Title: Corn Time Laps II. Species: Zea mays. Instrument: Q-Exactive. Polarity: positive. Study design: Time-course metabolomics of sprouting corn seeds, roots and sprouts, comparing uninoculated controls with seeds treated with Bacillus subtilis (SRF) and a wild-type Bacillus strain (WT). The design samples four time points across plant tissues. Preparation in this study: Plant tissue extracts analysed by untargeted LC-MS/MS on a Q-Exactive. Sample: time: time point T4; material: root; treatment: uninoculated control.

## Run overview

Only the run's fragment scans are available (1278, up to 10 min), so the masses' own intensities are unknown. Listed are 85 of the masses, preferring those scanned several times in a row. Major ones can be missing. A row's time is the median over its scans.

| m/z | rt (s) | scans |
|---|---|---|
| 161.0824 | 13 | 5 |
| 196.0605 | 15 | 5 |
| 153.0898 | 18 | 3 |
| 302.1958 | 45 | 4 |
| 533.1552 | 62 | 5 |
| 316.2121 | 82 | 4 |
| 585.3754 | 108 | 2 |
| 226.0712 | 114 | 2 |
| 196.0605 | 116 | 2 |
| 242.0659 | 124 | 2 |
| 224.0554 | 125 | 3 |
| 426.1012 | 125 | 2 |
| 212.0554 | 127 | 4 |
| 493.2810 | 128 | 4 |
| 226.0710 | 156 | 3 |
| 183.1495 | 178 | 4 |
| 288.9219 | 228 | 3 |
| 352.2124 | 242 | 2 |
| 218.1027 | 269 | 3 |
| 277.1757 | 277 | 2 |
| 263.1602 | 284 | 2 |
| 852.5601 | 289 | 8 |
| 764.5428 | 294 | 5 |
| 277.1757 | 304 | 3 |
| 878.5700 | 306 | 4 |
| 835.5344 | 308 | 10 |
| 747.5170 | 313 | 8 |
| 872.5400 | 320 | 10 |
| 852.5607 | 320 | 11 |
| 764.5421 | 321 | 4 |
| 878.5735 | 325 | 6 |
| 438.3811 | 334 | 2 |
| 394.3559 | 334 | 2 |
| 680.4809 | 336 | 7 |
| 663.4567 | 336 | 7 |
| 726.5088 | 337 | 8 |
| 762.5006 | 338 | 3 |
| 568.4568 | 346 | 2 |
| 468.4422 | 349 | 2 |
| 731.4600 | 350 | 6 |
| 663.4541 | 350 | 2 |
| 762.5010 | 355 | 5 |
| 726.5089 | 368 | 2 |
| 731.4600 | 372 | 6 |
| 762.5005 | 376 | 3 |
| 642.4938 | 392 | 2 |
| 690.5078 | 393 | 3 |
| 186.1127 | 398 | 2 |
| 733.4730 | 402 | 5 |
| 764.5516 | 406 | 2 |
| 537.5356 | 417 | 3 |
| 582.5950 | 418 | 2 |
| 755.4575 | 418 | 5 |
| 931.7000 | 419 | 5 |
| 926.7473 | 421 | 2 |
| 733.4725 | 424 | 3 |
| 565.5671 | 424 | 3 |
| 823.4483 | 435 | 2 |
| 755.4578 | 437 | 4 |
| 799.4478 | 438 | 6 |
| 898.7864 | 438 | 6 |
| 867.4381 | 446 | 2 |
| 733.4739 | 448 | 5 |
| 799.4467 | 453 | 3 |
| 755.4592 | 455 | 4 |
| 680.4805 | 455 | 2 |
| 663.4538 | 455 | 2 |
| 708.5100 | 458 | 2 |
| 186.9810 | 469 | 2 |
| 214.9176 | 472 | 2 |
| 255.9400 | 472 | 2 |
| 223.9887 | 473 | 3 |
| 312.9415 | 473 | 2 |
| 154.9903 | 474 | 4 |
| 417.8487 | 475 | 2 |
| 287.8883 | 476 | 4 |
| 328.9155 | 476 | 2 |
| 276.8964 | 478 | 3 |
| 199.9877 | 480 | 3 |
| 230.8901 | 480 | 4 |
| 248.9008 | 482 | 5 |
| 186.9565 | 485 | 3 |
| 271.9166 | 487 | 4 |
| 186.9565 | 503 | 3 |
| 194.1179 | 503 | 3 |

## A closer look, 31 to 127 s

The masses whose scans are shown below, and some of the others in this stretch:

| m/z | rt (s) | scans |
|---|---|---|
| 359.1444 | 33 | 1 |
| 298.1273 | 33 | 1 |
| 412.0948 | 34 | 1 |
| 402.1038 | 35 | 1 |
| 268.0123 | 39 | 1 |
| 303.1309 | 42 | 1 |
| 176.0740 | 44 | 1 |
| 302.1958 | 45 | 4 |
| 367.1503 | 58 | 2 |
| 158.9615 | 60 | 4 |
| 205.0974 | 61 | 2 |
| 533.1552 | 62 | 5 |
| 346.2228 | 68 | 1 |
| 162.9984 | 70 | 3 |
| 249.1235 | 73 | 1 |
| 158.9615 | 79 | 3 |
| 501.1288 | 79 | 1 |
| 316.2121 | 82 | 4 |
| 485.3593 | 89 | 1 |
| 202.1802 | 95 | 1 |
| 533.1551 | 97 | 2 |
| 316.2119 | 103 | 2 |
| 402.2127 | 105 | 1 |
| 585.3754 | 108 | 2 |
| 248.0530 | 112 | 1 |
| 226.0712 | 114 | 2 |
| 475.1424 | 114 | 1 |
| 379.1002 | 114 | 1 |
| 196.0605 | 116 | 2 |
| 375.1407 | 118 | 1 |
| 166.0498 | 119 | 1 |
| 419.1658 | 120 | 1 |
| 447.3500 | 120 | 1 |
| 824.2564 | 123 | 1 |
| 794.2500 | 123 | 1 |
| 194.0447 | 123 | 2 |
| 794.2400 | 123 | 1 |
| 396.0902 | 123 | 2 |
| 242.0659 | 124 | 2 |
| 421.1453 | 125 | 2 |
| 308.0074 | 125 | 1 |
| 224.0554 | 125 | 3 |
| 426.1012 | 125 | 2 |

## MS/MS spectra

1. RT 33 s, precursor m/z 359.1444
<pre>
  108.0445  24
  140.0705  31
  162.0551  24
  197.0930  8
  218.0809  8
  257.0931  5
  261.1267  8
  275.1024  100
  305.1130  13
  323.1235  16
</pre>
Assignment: Ion C15H23N2O8+, likely [M+H]+ of C15H22N2O8; structure open. Estimated probability 0.95.
Annotated peaks:
m/z 323.1235 C15H19N2O6+ loss of 2 H2O
m/z 305.1130 C15H17N2O5+ loss of 3 H2O
m/z 275.1024 C14H15N2O4+
m/z 257.0931 C14H13N2O3+
m/z 218.0809 C12H12NO3+
m/z 197.0930 C9H13N2O3+
m/z 162.0551 C9H8NO2+
m/z 140.0705 C7H10NO2+
m/z 108.0445 C6H6NO+

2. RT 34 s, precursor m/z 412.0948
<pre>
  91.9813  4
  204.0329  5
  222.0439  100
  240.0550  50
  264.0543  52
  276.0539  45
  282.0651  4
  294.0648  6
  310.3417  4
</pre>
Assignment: Ranked ion formulas (unconfirmed): C21H19NO6P+ 0.79.

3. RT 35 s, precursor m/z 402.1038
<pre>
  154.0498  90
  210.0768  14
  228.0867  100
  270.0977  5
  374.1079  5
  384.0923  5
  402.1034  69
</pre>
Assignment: Precursor ion composition C16H20NO11+; no structure assigned.
Annotated peaks:
m/z 402.1034 precursor
m/z 384.0923 C16H18NO10+ loss of H2O
m/z 374.1079 C15H20NO10+ loss of CO
m/z 270.0977 C12H16NO6+
m/z 228.0867 C10H14NO5+
m/z 210.0768 C10H12NO4+
m/z 154.0498 C7H8NO3+

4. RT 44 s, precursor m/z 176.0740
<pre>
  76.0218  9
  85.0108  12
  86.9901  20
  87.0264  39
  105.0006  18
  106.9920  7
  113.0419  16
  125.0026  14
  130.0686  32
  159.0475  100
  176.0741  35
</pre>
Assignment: Ion C7H14NO2S+, likely [M+H]+ of C7H13NO2S; structure open. Estimated probability 0.98. Class: Carboxylic acids and derivatives.
Annotated peaks:
m/z 176.0741 precursor
m/z 159.0475 C7H11O2S+ loss of NH3
m/z 130.0686 C6H12NS+ loss of CH2O2
m/z 113.0419 C6H9S+ loss of CH5NO2
m/z 105.0006 C3H5O2S+ loss of C4H9N
m/z 87.0264 C4H7S+ loss of C3H7NO2
m/z 86.9901 C3H3OS+ loss of C4H11NO
m/z 85.0108 C4H5S+ loss of C3H9NO2
m/z 76.0218 C2H6NS+
Possible structures for C7H13NO2S [M+H]+ (probability):
2-propyl-1,3-thiazolidine-4-carboxylic acid, CCCC1NC(C(=O)O)CS1 (23%)
2-propan-2-yl-1,3-thiazolidine-4-carboxylic acid, CC(C)C1NC(C(=O)O)CS1 (7%)
5,6-dimethylthiomorpholine-3-carboxylic acid, CC1NC(C(=O)O)CSC1C (5%)
none of these (65%)

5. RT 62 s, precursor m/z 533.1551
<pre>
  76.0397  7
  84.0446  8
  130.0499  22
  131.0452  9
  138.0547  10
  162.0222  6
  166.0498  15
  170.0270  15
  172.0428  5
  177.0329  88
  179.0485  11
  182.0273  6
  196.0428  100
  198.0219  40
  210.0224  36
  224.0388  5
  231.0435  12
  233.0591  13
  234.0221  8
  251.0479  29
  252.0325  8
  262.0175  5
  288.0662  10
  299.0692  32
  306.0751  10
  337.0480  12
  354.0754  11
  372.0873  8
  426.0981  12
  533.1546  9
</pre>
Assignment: Ion C20H29N4O11S+, likely [M+H]+ of C20H28N4O11S; structure open. Estimated probability 0.81. Class: Carboxylic acids and derivatives.
Annotated peaks:
m/z 533.1546 precursor
m/z 354.0754 C14H16N3O6S+
m/z 337.0480 C14H13N2O6S+
m/z 299.0692 C12H15N2O5S+
m/z 262.0175 C12H8NO4S+
m/z 252.0325 C11H10NO4S+
m/z 234.0221 C11H8NO3S+
m/z 210.0224 C9H8NO3S+
m/z 198.0219 C8H8NO3S+
m/z 196.0428 C9H10NO2S+
m/z 182.0273 C8H8NO2S+
m/z 172.0428 C7H10NO2S+
m/z 170.0270 C7H8NO2S+
m/z 166.0498 C8H8NO3+
m/z 162.0222 C5H8NO3S+
m/z 138.0547 C7H8NO2+
m/z 131.0452 C4H7N2O3+
m/z 130.0499 C5H8NO3+
m/z 84.0446 C4H6NO+
m/z 76.0397 C2H6NO2+

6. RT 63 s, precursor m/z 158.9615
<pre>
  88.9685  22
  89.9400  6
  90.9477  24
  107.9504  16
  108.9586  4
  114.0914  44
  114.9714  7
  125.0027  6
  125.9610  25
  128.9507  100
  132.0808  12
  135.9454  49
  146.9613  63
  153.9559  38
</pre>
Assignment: Likely salt cluster ion. Estimated probability 0.80.

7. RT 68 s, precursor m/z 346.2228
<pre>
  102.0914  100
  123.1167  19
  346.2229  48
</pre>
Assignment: Ion C17H32NO6+, likely [M+H]+ of C17H31NO6; structure open. This scan alone may not settle the call. Estimated probability 0.92.
Annotated peaks:
m/z 346.2229 precursor
m/z 123.1167 C9H15+
m/z 102.0914 C5H12NO+
Possible structures for C17H31NO6 [M+H]+ (probability):
CC1(C)CC(OC(=O)CCC(=O)OCCO)CC(C)(C)N1CCO (in silico) (14%)
CC1(C)CC(OCCOC(=O)CCC(=O)O)CC(C)(C)N1CCO (in silico) (5%)
none of these (81%)

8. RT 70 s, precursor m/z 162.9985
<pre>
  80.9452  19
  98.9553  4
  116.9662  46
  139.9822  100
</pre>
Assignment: Likely inorganic or metal-containing ion. Estimated probability 0.80.

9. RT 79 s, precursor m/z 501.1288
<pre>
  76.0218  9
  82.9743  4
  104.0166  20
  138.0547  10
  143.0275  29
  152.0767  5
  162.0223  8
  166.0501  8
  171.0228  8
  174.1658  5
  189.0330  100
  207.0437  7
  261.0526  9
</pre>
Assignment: Tentative composition C19H25N4O10S+. Estimated probability 0.64.
Annotated peaks:
m/z 166.0501 C8H8NO3+
m/z 162.0223 C5H8NO3S+
m/z 143.0275 C5H7N2OS+
m/z 138.0547 C7H8NO2+
m/z 104.0166 C3H6NOS+
m/z 76.0218 C2H6NS+

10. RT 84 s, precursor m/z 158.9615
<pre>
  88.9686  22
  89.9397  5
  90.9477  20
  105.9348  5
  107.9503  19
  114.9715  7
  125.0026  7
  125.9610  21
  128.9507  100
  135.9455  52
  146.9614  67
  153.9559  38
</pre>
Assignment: Likely salt cluster ion. Estimated probability 0.80.

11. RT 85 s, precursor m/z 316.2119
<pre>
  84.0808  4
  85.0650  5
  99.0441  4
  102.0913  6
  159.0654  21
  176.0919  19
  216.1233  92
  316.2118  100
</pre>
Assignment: [M+H]+ of C16H29NO5; best candidate, uncertain: COC(=O)CCC(=O)OCCN1C(C)(C)CC(O)CC1(C)C. Estimated probability 0.66.
Annotated peaks:
m/z 316.2118 precursor
m/z 216.1233 C10H18NO4+
m/z 176.0919 C7H14NO4+
m/z 159.0654 C7H11O4+
m/z 102.0913 C5H12NO+
m/z 99.0441 C5H7O2+
m/z 85.0650 C5H9O+
m/z 84.0808 C5H10N+
Possible structures for C16H29NO5 [M+H]+ (probability):
COC(=O)CCC(=O)OCCN1C(C)(C)CC(O)CC1(C)C (66%)
C=C(CC(=O)OC)OOCCN1C(C)(C)CC(O)CC1(C)C (6%)
COC(=O)CCC(=O)OCCN1C(C)(C)CCC(O)C1(C)C (3%)
none of these (25%)

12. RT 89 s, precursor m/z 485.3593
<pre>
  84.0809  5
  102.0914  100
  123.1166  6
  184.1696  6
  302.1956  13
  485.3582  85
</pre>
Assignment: Likely CC1(C)CC(OC(=O)CCC(=O)OC2CC(C)(C)N(CCO)C(C)(C)C2)CC(C)(C)N1CCO (C26H48N2O6, [M+H]+). Estimated probability 0.72.
Annotated peaks:
m/z 485.3582 precursor
m/z 302.1956 C15H28NO5+ (piece *OC(=O)CCC(=O)OC1CC(C)(C)N(CCO)C(C)(C)C1)
m/z 184.1696 C11H22NO+ (piece *C1CC(C)(C)N(CCO)C(C)(C)C1)
m/z 123.1166 C9H15+
m/z 102.0914 C5H12NO+
m/z 84.0809 C5H10N+ tetrahydropyridinium (piperidine type)
Possible structures for C26H48N2O6 [M+H]+ (probability):
CC1(C)CC(OC(=O)CCC(=O)OC2CC(C)(C)N(CCO)C(C)(C)C2)CC(C)(C)N1CCO (72%)
CCON1C(C)(C)CC(OC(=O)CCC(=O)OC2CC(C)(C)N(OCC)C(C)(C)C2)CC1(C)C (4%)
none of these (24%)

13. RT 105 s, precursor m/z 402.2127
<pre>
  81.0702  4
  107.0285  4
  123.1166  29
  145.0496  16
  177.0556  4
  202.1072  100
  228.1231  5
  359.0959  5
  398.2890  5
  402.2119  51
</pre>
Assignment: Ion C19H32NO8+, likely [M+H]+ of C19H31NO8; structure open. Estimated probability 0.96.
Annotated peaks:
m/z 402.2119 precursor
m/z 228.1231 C11H18NO4+
m/z 202.1072 C9H16NO4+
m/z 177.0556 C10H9O3+
m/z 145.0496 C6H9O4+
m/z 123.1166 C9H15+
m/z 81.0702 C6H9+
Possible structures for C19H31NO8 [M+H]+ (probability):
CC1(C)CC(OC(=O)CCC(=O)O)CC(C)(C)N1CCOC(=O)CCC(=O)O (in silico) (22%)
none of these (78%)

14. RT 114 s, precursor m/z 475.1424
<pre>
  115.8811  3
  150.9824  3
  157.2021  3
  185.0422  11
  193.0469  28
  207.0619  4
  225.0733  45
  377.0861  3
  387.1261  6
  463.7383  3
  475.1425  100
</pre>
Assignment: Ion C18H28NaO13+, likely [M+Na]+ of C18H28O13; structure open. Estimated probability 0.93.
Annotated peaks:
m/z 475.1425 precursor
m/z 387.1261 C15H24NaO10+ loss of C3H4O3
m/z 225.0733 C9H14NaO5+
m/z 207.0619 C9H12NaO4+
m/z 193.0469 C8H10NaO4+
m/z 185.0422 C6H10NaO5+

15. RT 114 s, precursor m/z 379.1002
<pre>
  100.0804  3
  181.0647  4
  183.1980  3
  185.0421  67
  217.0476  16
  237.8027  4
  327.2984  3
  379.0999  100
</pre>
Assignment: Ion C16H20NaO9+, likely [M+Na]+ of C16H20O9; structure open. Estimated probability 0.93.
Annotated peaks:
m/z 379.0999 precursor
m/z 217.0476 C10H10NaO4+
m/z 185.0421 C6H10NaO5+
m/z 181.0647 C13H9O+

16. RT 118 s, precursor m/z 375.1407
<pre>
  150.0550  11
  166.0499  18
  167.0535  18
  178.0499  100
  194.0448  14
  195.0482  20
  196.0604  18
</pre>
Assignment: Ion C15H23N2O9+, likely [M+NH4]+ of C15H19NO9; structure open. Estimated probability 0.96.
Annotated peaks:
m/z 196.0604 C9H10NO4+
m/z 194.0448 C9H8NO4+
m/z 178.0499 C9H8NO3+
m/z 166.0499 C8H8NO3+
m/z 150.0550 C8H8NO2+
Possible structures for C15H19NO9 [M+NH4]+ (probability):
HMBOA + O-Hex, COc1ccc2c(c1)OC(OC1OC(CO)C(O)C(O)C1O)C(=O)N2 (40%)
COc1ccc2c(c1)OC(C1OC(CO)C(O)C(O)C1O)C(=O)N2O (3%)
none of these (57%)

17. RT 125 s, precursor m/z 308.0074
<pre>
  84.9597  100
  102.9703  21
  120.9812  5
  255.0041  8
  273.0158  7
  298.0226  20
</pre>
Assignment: Likely inorganic or metal-containing ion. Estimated probability 0.80.

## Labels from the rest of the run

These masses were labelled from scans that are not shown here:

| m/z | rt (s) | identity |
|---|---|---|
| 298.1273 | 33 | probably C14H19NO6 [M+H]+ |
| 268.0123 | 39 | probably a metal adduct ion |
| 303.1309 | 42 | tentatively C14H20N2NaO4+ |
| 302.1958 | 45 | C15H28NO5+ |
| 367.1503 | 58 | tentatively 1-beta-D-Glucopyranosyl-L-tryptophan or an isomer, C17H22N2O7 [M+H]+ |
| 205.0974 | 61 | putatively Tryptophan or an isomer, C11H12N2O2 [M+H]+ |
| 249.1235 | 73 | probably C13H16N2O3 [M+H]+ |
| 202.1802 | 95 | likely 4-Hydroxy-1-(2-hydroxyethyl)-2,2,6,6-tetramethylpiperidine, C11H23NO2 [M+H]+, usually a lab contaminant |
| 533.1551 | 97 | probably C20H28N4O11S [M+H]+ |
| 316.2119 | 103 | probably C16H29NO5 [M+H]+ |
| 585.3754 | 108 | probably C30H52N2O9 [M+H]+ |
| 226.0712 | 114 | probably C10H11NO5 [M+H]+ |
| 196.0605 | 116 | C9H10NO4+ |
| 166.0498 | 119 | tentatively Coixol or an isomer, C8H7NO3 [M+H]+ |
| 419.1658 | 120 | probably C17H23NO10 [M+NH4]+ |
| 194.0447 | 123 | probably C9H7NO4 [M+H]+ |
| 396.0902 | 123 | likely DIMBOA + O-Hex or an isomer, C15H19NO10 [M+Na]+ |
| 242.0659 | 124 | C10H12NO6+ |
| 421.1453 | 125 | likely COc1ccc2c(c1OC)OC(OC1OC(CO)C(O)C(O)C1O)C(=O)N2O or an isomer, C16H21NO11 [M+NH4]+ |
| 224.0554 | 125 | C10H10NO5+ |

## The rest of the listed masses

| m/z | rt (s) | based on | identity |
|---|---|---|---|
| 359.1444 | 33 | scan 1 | probably C15H22N2O8 [M+H]+ |
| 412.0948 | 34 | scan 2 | unknown |
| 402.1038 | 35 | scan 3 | C16H20NO11+ |
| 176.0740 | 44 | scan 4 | probably C7H13NO2S [M+H]+ |
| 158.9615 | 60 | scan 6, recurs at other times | probably a salt cluster ion (perhaps background, or a peak's tail) |
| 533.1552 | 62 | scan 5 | probably C20H28N4O11S [M+H]+ |
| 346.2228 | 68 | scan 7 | probably C17H31NO6 [M+H]+ |
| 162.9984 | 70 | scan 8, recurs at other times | probably an inorganic or metal-containing ion (perhaps background, or a peak's tail) |
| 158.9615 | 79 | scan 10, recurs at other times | probably a salt cluster ion (perhaps background, or a peak's tail) |
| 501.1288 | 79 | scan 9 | tentatively C19H25N4O10S+ |
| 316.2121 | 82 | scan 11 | tentatively COC(=O)CCC(=O)OCCN1C(C)(C)CC(O)CC1(C)C, C16H29NO5 [M+H]+, usually a lab contaminant |
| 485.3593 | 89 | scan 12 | likely CC1(C)CC(OC(=O)CCC(=O)OC2CC(C)(C)N(CCO)C(C)(C)C2)CC(C)(C)N1CCO, C26H48N2O6 [M+H]+, usually a lab contaminant |
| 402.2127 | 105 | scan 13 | probably C19H31NO8 [M+H]+ |
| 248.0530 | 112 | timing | probably [M+Na]+ of the molecule that gives 226.0712 (C10H11NO5) |
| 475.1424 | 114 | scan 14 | probably C18H28O13 [M+Na]+ |
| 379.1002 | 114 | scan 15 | probably C16H20O9 [M+Na]+ |
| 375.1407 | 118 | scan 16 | probably C15H19NO9 [M+NH4]+ |
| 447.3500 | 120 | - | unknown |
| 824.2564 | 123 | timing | probably [2M+NH4]+ of the molecule that gives 421.1453 (C16H21NO11) |
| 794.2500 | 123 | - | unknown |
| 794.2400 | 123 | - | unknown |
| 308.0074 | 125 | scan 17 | probably an inorganic or metal-containing ion |
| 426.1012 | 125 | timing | probably [M+Na]+ of the molecule that gives 421.1453 (C16H21NO11) |

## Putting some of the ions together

- At 114 s, 2 masses probably come from one molecule, C10H11NO5: 226.0712 [M+H]+ and 248.0530 [M+Na]+.
- At 125 s, 3 masses probably come from one molecule, likely COc1ccc2c(c1OC)OC(OC1OC(CO)C(O)C(O)C1O)C(=O)N2O or an isomer (C16H21NO11): 421.1453 [M+NH4]+, 426.1012 [M+Na]+ and 824.2564 [2M+NH4]+.